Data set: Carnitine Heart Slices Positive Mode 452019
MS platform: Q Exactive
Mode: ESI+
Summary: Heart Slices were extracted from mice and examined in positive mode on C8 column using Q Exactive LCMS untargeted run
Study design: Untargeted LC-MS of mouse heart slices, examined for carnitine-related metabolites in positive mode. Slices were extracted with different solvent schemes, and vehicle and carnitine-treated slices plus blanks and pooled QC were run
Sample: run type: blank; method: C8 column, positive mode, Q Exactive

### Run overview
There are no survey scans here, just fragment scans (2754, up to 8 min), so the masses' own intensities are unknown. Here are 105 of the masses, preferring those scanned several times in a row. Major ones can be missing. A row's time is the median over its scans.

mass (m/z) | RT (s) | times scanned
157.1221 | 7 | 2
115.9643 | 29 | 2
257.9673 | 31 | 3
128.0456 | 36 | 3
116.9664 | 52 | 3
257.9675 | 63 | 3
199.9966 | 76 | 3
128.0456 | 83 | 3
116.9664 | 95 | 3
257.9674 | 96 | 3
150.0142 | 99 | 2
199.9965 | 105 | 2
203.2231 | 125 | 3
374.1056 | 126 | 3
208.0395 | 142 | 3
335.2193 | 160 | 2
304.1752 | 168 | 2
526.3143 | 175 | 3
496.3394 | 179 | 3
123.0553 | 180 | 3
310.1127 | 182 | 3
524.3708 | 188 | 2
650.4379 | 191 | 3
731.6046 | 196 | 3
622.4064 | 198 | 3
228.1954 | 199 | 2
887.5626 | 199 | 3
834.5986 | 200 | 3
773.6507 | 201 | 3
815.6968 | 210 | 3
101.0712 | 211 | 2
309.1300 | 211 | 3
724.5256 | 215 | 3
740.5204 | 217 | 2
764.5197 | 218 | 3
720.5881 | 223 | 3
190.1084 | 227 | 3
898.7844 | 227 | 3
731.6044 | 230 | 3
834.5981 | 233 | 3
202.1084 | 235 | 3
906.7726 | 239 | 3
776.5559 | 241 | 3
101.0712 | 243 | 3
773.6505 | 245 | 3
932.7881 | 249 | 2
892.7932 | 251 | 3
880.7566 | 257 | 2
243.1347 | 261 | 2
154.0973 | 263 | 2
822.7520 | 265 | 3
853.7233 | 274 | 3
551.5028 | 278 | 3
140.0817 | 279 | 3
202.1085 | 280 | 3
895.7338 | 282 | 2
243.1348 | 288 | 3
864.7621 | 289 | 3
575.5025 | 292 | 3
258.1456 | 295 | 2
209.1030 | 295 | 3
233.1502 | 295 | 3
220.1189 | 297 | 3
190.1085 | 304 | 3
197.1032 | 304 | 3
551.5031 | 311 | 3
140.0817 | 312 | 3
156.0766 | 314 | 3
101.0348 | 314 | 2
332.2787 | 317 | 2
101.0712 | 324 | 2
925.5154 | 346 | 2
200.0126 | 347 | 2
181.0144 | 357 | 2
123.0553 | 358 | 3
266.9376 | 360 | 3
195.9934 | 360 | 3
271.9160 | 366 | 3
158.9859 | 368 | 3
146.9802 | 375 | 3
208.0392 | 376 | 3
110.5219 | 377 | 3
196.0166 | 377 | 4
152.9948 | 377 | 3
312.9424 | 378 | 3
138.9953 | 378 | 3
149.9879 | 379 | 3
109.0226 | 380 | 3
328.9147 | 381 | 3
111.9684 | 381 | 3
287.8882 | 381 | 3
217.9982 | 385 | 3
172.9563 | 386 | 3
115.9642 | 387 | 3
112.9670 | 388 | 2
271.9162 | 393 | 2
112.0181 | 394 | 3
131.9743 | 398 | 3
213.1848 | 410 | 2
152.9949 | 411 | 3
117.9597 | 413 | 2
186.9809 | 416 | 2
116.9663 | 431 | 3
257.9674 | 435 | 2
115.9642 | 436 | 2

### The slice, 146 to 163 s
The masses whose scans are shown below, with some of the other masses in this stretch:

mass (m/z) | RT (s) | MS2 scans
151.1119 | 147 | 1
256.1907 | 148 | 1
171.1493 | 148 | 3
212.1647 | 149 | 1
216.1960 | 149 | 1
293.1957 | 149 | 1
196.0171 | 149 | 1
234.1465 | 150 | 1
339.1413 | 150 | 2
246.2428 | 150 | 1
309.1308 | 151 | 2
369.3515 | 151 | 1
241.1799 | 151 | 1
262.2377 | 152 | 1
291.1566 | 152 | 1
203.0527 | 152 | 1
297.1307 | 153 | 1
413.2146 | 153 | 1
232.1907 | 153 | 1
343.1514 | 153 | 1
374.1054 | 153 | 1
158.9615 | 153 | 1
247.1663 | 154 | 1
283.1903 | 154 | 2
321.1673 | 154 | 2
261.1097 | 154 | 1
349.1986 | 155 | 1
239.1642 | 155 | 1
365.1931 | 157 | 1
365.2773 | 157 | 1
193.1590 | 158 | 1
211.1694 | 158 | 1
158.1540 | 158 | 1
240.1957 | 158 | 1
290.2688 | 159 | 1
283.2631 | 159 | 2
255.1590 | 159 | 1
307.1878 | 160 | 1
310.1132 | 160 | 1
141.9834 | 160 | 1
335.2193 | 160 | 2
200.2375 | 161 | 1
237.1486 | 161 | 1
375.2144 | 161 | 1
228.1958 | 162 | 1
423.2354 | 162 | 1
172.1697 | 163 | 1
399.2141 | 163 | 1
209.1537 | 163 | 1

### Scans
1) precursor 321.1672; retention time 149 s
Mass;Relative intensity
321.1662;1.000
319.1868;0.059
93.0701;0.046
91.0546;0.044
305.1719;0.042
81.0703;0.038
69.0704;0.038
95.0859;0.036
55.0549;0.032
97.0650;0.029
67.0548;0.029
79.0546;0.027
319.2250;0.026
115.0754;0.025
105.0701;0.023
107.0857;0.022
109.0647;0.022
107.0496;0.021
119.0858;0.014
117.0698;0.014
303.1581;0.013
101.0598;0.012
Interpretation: Ion formula probably C16H26NaO5+.
Peaks:
55.0549: C4H7+
67.0548: C5H7+
69.0704: C5H9+
79.0546: C6H7+
81.0703: C6H9+
91.0546: C7H7+
93.0701: C7H9+
95.0859: C7H11+
97.0650: C6H9O+
101.0598: C5H9O2+
105.0701: C8H9+
107.0496: C7H7O+
107.0857: C8H11+
109.0647: C7H9O+
115.0754: C6H11O2+
117.0698: C9H9+
119.0858: C9H11+
303.1581: C16H24NaO4+ loss of H2O
321.1662: precursor

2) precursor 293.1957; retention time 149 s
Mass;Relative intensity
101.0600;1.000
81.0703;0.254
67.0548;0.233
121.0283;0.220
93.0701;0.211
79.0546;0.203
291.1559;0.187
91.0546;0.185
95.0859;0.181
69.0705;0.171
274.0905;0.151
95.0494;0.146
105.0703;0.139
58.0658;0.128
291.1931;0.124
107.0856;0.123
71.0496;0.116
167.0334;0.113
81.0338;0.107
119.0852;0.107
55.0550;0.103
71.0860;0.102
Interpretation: Ion C14H29O6+, likely [M+H]+ of C14H28O6; structure open. A better scan would help confirm this.
Peaks:
55.0550: C4H7+
67.0548: C5H7+
69.0705: C5H9+
71.0496: C4H7O+
71.0860: C5H11+
79.0546: C6H7+
81.0338: C5H5O+
81.0703: C6H9+
91.0546: C7H7+
93.0701: C7H9+
95.0494: C6H7O+
95.0859: C7H11+
101.0600: C5H9O2+
105.0703: C8H9+
107.0856: C8H11+
119.0852: C9H11+
121.0283: C7H5O2+

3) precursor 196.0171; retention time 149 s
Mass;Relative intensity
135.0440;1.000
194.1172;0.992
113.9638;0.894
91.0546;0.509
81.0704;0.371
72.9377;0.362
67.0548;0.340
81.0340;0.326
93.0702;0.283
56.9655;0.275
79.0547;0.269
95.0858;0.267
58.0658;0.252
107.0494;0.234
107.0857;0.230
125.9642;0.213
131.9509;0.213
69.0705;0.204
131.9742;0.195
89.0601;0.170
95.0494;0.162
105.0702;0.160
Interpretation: By mass alone: 107.0494 C7H7O+, 95.0494 C6H7O+, 91.0546 C7H7+, 81.0340 C5H5O+, 79.0547 C6H7+.

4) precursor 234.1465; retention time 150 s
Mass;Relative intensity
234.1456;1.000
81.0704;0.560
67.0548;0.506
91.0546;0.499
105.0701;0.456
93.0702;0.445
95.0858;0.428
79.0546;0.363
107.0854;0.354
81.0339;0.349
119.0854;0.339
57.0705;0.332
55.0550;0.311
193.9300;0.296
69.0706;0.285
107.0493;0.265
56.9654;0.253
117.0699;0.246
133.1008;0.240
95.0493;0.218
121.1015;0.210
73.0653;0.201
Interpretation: Ion formula probably C12H21NNaO2+. Another ion of the same compound would help confirm this.
Peaks:
55.0550: C4H7+
57.0705: C4H9+
67.0548: C5H7+
69.0706: C5H9+
73.0653: C4H9O+
79.0546: C6H7+
81.0339: C5H5O+
81.0704: C6H9+
91.0546: C7H7+
93.0702: C7H9+
95.0493: C6H7O+
95.0858: C7H11+
105.0701: C8H9+
107.0493: C7H7O+
107.0854: C8H11+
117.0699: C9H9+
119.0854: C9H11+
121.1015: C9H13+
133.1008: C10H13+
234.1456: precursor

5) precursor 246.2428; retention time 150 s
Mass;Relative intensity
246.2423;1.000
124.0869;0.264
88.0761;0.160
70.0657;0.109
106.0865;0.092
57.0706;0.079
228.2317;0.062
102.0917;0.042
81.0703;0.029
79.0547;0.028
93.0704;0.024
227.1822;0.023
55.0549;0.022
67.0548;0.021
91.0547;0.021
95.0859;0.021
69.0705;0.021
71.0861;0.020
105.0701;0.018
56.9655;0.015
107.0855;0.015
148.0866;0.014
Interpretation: Composition C14H32NO2+; not identified further.
Peaks:
55.0549: C4H7+
57.0706: C4H9+
67.0548: C5H7+
69.0705: C5H9+
71.0861: C5H11+
79.0547: C6H7+
81.0703: C6H9+
93.0704: C7H9+
95.0859: C7H11+
107.0855: C8H11+
228.2317: C14H30NO+ loss of H2O
246.2423: precursor

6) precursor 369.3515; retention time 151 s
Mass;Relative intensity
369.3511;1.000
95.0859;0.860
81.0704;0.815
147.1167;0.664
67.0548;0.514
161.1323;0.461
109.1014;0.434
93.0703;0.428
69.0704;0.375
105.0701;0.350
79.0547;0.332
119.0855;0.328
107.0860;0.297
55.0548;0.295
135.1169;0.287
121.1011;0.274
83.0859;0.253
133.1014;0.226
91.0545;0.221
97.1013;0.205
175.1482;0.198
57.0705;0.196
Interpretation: Composition C27H45+; not identified further.
Peaks:
55.0548: C4H7+
57.0705: C4H9+
67.0548: C5H7+
69.0704: C5H9+
79.0547: C6H7+
81.0704: C6H9+
83.0859: C6H11+
91.0545: C7H7+
93.0703: C7H9+
95.0859: C7H11+
97.1013: C7H13+
105.0701: C8H9+
107.0860: C8H11+
109.1014: C8H13+
119.0855: C9H11+
121.1011: C9H13+
133.1014: C10H13+
135.1169: C10H15+
147.1167: C11H15+
161.1323: C12H17+
175.1482: C13H19+
369.3511: precursor

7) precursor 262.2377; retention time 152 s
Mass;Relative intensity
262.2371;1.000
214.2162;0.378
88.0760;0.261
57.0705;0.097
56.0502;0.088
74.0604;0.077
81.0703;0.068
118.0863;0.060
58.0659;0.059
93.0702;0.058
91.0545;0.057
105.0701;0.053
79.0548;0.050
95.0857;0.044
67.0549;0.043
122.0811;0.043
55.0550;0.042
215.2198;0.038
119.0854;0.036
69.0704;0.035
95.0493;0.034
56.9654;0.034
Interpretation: Tentatively N,N-bis(2-hydroxyethyl)decan-1-amine oxide, CCCCCCCCCC[N+]([O-])(CCO)CCO or a related isomer (C14H31NO3, [M+H]+). A better scan would help confirm this.
Peaks:
55.0550: C4H7+
56.0502: C3H6N+
57.0705: C4H9+
58.0659: C3H8N+
67.0549: C5H7+
69.0704: C5H9+
74.0604: C3H8NO+
79.0548: C6H7+
81.0703: C6H9+
88.0760: C4H10NO+
91.0545: C7H7+
93.0702: C7H9+
95.0493: C6H7O+
95.0857: C7H11+
105.0701: C8H9+
118.0863: C5H12NO2+
119.0854: C9H11+
122.0811: C4H12NO3+
214.2162: C13H28NO+ loss of CH4O2
262.2371: precursor

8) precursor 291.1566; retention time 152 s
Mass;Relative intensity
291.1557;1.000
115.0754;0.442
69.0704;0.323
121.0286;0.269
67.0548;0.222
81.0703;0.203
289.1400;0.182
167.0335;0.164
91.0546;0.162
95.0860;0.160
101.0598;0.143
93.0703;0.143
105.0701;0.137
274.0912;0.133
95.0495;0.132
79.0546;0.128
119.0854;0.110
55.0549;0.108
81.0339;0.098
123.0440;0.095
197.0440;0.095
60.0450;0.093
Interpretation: Ion formula probably C15H24NaO4+.
Peaks:
55.0549: C4H7+
67.0548: C5H7+
69.0704: C5H9+
79.0546: C6H7+
81.0339: C5H5O+
81.0703: C6H9+
91.0546: C7H7+
93.0703: C7H9+
95.0495: C6H7O+
95.0860: C7H11+
101.0598: C5H9O2+
105.0701: C8H9+
115.0754: C6H11O2+
119.0854: C9H11+
121.0286: C7H5O2+
123.0440: C7H7O2+
291.1557: precursor

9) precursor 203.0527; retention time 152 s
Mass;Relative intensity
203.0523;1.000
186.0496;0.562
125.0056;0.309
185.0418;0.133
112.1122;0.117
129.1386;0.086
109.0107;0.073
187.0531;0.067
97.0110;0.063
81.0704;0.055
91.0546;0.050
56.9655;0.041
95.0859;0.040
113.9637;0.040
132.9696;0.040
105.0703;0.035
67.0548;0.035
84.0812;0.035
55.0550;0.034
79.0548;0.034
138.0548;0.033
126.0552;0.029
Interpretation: Likely Diphenylsulfoxide, [O-][S+](c1ccccc1)c1ccccc1 (C12H10OS, [M+H]+).
Peaks:
55.0550: C4H7+
67.0548: C5H7+
79.0548: C6H7+ (*c1ccccc1)
91.0546: C7H7+
97.0110: C5H5S+
105.0703: C8H9+ loss of C4H2OS
109.0107: C6H5S+ loss of C6H6O
125.0056: C6H5OS+ (*[S+]([O-])c1ccccc1)
185.0418: C12H9S+ loss of H2O
186.0496: C12H10S+•
203.0523: precursor
Ranked candidates for C12H10OS [M+H]+:
Diphenylsulfoxide, [O-][S+](c1ccccc1)c1ccccc1, p=0.79
not listed, p=0.21

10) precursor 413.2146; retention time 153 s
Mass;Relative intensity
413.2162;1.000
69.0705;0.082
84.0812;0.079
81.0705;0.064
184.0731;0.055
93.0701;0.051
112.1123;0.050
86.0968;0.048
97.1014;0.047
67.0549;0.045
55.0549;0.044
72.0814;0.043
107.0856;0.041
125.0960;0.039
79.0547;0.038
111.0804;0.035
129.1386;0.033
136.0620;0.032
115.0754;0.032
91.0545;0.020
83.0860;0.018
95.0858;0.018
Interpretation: By mass alone: 136.0620 C5H6N5+, 129.1386 C7H17N2+, 112.1123 C7H14N+, 107.0856 C8H11+, 97.1014 C7H13+, 95.0858 C7H11+, 93.0701 C7H9+, 91.0545 C7H7+, 86.0968 C5H12N+, 84.0812 C5H10N+, 83.0860 C6H11+, 81.0705 C6H9+, 79.0547 C6H7+, 72.0814 C4H10N+, 69.0705 C5H9+, 67.0549 C5H7+, 55.0549 C4H7+.

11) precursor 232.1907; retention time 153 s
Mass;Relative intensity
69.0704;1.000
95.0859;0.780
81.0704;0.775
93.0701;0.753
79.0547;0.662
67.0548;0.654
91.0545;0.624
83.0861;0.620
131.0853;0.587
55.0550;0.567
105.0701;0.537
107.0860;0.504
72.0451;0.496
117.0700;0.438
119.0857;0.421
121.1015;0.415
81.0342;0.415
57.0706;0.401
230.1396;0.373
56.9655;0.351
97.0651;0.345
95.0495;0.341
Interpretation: Ion formula probably C12H26NO3+.
Peaks:
55.0550: C4H7+
57.0706: C4H9+
67.0548: C5H7+
69.0704: C5H9+
72.0451: C3H6NO+
79.0547: C6H7+
81.0342: C5H5O+
81.0704: C6H9+
83.0861: C6H11+
91.0545: C7H7+
93.0701: C7H9+
95.0495: C6H7O+
95.0859: C7H11+
97.0651: C6H9O+
105.0701: C8H9+
107.0860: C8H11+
117.0700: C9H9+
119.0857: C9H11+
121.1015: C9H13+

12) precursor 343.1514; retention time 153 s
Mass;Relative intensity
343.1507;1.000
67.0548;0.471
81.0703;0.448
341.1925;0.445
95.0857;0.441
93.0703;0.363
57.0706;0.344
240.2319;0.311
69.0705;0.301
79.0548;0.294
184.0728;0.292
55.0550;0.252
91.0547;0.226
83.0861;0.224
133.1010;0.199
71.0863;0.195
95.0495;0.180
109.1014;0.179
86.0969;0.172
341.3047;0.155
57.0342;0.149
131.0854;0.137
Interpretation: By mass alone: 133.1010 C10H13+, 131.0854 C10H11+, 109.1014 C8H13+, 95.0857 C7H11+, 95.0495 C6H7O+, 93.0703 C7H9+, 91.0547 C7H7+, 86.0969 C5H12N+, 83.0861 C6H11+, 81.0703 C6H9+, 79.0548 C6H7+, 71.0863 C5H11+, 69.0705 C5H9+, 67.0548 C5H7+, 57.0706 C4H9+, 57.0342 C3H5O+, 55.0550 C4H7+.

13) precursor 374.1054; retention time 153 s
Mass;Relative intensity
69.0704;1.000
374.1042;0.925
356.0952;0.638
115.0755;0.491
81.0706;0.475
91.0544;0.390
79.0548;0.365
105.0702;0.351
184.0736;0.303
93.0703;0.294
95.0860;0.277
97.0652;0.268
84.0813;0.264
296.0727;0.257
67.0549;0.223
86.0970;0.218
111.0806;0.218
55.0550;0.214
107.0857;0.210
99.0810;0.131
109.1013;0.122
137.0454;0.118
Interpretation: Losses from the precursor: H2O to 356.0952. Tentative formulas, best first: C13H21NNaO10+ 0.56; C19H20NO5S+ 0.44. Top candidate: [M+Na]+ of C13H21NO10. If C13H21NNaO10+: assigned product ions: 356.0952 C13H19NNaO9+, 137.0454 C4H9O5+, 115.0755 C6H11O2+, 111.0806 C7H11O+, 109.1013 C8H13+, 107.0857 C8H11+, 105.0702 C8H9+, 99.0810 C6H11O+, 97.0652 C6H9O+, 95.0860 C7H11+, 93.0703 C7H9+, 91.0544 C7H7+, 86.0970 C5H12N+, 84.0813 C5H10N+, 81.0706 C6H9+, 79.0548 C6H7+, 69.0704 C5H9+, 67.0549 C5H7+, 55.0550 C4H7+.

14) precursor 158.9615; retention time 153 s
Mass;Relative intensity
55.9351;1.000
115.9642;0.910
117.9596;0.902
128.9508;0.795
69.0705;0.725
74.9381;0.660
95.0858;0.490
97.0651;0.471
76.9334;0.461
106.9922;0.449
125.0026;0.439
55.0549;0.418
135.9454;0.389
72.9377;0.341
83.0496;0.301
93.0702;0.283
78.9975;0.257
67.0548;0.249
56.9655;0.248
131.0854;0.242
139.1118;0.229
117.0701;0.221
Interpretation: Reads as salt cluster ion. A better scan would help confirm this.

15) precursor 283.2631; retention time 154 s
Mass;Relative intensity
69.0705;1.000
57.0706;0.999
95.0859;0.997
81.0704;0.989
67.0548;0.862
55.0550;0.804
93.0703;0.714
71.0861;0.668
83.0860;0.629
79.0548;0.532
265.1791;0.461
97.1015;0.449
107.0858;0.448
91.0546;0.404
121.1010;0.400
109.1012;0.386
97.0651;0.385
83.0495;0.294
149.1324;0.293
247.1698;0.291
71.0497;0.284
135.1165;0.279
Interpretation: Level 3: C18H34O2 | [M+H]+ | FA 18:1 or isomer. Double-bond position and branching are not determined.
Peaks:
55.0550: C4H7+
57.0706: C4H9+
67.0548: C5H7+
69.0705: C5H9+
71.0497: C4H7O+
71.0861: C5H11+
79.0548: C6H7+
81.0704: C6H9+
83.0495: C5H7O+
83.0860: C6H11+
91.0546: C7H7+
93.0703: C7H9+
95.0859: C7H11+
97.0651: C6H9O+
97.1015: C7H13+
107.0858: C8H11+
109.1012: C8H13+
121.1010: C9H13+
135.1165: C10H15+
149.1324: C11H17+

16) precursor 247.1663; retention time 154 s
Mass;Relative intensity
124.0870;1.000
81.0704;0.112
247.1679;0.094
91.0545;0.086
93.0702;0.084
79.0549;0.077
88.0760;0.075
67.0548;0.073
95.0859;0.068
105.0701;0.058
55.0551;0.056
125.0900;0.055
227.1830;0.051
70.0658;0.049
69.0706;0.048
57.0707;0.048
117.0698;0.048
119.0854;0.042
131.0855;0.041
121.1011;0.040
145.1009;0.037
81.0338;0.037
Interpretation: Ion formula probably C12H19N6+.
Peaks:
55.0551: C4H7+
57.0707: C4H9+
67.0548: C5H7+
69.0706: C5H9+
70.0658: C4H8N+
79.0549: C6H7+
81.0704: C6H9+
91.0545: C7H7+
93.0702: C7H9+
95.0859: C7H11+
105.0701: C8H9+
124.0870: C6H10N3+

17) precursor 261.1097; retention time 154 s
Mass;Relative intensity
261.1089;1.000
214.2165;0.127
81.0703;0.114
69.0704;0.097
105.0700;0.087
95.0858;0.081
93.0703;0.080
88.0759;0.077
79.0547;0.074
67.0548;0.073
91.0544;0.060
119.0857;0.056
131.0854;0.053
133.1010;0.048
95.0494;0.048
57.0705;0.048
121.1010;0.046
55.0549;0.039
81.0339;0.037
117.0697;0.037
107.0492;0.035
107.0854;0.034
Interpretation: Ion C13H18NaO4+, likely [M+Na]+ of C13H18O4; structure open.
Peaks:
55.0549: C4H7+
57.0705: C4H9+
67.0548: C5H7+
69.0704: C5H9+
79.0547: C6H7+
81.0339: C5H5O+
81.0703: C6H9+
91.0544: C7H7+
93.0703: C7H9+
95.0494: C6H7O+
95.0858: C7H11+
105.0700: C8H9+
107.0492: C7H7O+
107.0854: C8H11+
117.0697: C9H9+
119.0857: C9H11+
121.1010: C9H13+
131.0854: C10H11+
133.1010: C10H13+
261.1089: precursor

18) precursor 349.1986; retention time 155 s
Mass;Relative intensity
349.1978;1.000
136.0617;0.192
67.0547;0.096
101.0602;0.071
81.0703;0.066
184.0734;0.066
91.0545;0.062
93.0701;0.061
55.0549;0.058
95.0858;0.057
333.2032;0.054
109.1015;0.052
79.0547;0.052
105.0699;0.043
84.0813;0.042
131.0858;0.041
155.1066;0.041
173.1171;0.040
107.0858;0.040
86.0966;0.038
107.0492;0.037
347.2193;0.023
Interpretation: By mass alone: 131.0858 C10H11+, 109.1015 C8H13+, 107.0858 C8H11+, 105.0699 C8H9+, 101.0602 C5H9O2+, 95.0858 C7H11+, 93.0701 C7H9+, 91.0545 C7H7+, 86.0966 C5H12N+, 84.0813 C5H10N+, 81.0703 C6H9+, 79.0547 C6H7+, 67.0547 C5H7+, 55.0549 C4H7+.

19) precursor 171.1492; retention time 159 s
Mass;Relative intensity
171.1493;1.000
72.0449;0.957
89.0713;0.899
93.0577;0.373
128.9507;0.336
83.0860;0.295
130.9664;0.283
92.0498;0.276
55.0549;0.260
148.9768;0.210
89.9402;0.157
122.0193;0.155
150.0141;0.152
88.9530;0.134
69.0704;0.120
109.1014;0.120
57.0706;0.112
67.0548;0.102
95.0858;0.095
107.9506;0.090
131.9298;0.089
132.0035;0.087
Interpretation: Ion C9H19N2O+, likely [M+H]+ of C9H18N2O; structure open.
Peaks:
55.0549: C4H7+
57.0706: C4H9+
67.0548: C5H7+
69.0704: C5H9+
72.0449: C3H6NO+ loss of C6H13N
83.0860: C6H11+ loss of C3H8N2O
89.0713: C3H9N2O+ loss of C6H10
92.0498: C6H6N+
93.0577: C6H7N+•
95.0858: C7H11+ loss of C2H8N2O
109.1014: C8H13+ loss of CH6N2O
171.1493: precursor

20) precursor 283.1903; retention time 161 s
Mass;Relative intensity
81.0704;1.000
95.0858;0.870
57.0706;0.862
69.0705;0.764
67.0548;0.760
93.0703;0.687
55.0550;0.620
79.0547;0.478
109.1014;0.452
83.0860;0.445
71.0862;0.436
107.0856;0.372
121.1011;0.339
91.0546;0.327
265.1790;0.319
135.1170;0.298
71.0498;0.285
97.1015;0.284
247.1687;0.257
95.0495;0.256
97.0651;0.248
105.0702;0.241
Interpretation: Formula C16H26O4 ([M+H]+), rings plus double bonds: 4. No structure assigned.
Peaks:
55.0550: C4H7+
57.0706: C4H9+
67.0548: C5H7+
69.0705: C5H9+
71.0498: C4H7O+
71.0862: C5H11+
79.0547: C6H7+
81.0704: C6H9+
83.0860: C6H11+
91.0546: C7H7+
93.0703: C7H9+
95.0495: C6H7O+
95.0858: C7H11+
97.0651: C6H9O+
97.1015: C7H13+
105.0702: C8H9+
107.0856: C8H11+
109.1014: C8H13+
121.1011: C9H13+
135.1170: C10H15+
247.1687: C16H23O2+ loss of 2 H2O

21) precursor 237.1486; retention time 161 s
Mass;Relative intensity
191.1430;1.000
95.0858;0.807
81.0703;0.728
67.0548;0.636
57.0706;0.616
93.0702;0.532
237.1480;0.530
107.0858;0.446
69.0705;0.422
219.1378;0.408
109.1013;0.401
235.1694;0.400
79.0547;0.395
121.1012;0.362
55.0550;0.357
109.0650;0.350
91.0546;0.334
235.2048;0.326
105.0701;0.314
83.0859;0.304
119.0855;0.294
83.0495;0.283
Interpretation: Composition C14H21O3+; not identified further.
Peaks:
55.0550: C4H7+
57.0706: C4H9+
67.0548: C5H7+
69.0705: C5H9+
79.0547: C6H7+
81.0703: C6H9+
83.0495: C5H7O+
83.0859: C6H11+
91.0546: C7H7+
93.0702: C7H9+
95.0858: C7H11+
105.0701: C8H9+
107.0858: C8H11+
109.0650: C7H9O+
109.1013: C8H13+
119.0855: C9H11+
121.1012: C9H13+
191.1430: C13H19O+ loss of CH2O2
219.1378: C14H19O2+ loss of H2O
237.1480: precursor

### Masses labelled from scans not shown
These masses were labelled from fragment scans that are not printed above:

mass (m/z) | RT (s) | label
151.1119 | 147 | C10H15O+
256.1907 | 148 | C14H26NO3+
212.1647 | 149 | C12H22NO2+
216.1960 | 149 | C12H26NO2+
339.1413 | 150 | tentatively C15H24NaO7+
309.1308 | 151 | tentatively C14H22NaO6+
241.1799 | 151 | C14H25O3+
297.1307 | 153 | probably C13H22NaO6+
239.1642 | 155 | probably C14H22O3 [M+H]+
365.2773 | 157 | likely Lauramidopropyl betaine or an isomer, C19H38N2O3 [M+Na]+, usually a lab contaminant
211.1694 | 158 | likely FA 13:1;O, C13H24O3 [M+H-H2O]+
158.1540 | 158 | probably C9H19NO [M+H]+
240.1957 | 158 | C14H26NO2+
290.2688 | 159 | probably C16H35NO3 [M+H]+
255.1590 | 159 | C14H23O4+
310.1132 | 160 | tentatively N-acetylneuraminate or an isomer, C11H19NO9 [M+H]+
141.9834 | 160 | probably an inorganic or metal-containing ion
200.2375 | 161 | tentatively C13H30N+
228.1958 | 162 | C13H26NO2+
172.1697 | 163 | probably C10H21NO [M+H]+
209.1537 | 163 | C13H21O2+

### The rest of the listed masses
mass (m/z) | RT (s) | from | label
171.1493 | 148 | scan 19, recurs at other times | probably C9H18N2O [M+H]+ (perhaps background, or a peak's tail)
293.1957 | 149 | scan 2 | probably C14H28O6 [M+H]+
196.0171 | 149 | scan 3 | not assigned
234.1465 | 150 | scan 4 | tentatively C12H21NNaO2+
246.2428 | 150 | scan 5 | C14H32NO2+
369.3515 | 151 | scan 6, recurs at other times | C27H45+ (perhaps background, or a peak's tail)
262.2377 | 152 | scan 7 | tentatively N,N-bis(2-hydroxyethyl)decan-1-amine oxide or an isomer, C14H31NO3 [M+H]+, usually a lab contaminant
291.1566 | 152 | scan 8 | tentatively C15H24NaO4+
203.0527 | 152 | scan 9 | likely Diphenylsulfoxide, C12H10OS [M+H]+, usually a lab contaminant
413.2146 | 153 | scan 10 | not assigned
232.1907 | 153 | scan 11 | tentatively C12H26NO3+
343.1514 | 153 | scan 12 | not assigned
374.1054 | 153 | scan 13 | not assigned
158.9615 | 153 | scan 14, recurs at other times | probably a salt cluster ion (perhaps background, or a peak's tail)
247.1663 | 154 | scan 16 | tentatively C12H19N6+
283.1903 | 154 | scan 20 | probably C16H26O4 [M+H]+
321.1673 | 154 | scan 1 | tentatively C16H26NaO5+
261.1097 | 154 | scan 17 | probably C13H18O4 [M+Na]+
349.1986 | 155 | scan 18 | not assigned
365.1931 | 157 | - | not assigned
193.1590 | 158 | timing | probably [M+H-2H2O]+ of the molecule that gives 211.1694 (likely FA 13:1;O)
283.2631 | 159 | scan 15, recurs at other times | tentatively FA 18:1 or an isomer, C18H34O2 [M+H]+ (perhaps background, or a peak's tail)
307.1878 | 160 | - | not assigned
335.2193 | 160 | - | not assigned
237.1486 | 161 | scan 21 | C14H21O3+
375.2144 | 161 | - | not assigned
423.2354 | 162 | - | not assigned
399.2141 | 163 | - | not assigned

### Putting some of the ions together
- At 158 s, 2 masses probably come from one molecule, likely FA 13:1;O (C13H24O3): 211.1694 [M+H-H2O]+ and 193.1590 [M+H-2H2O]+.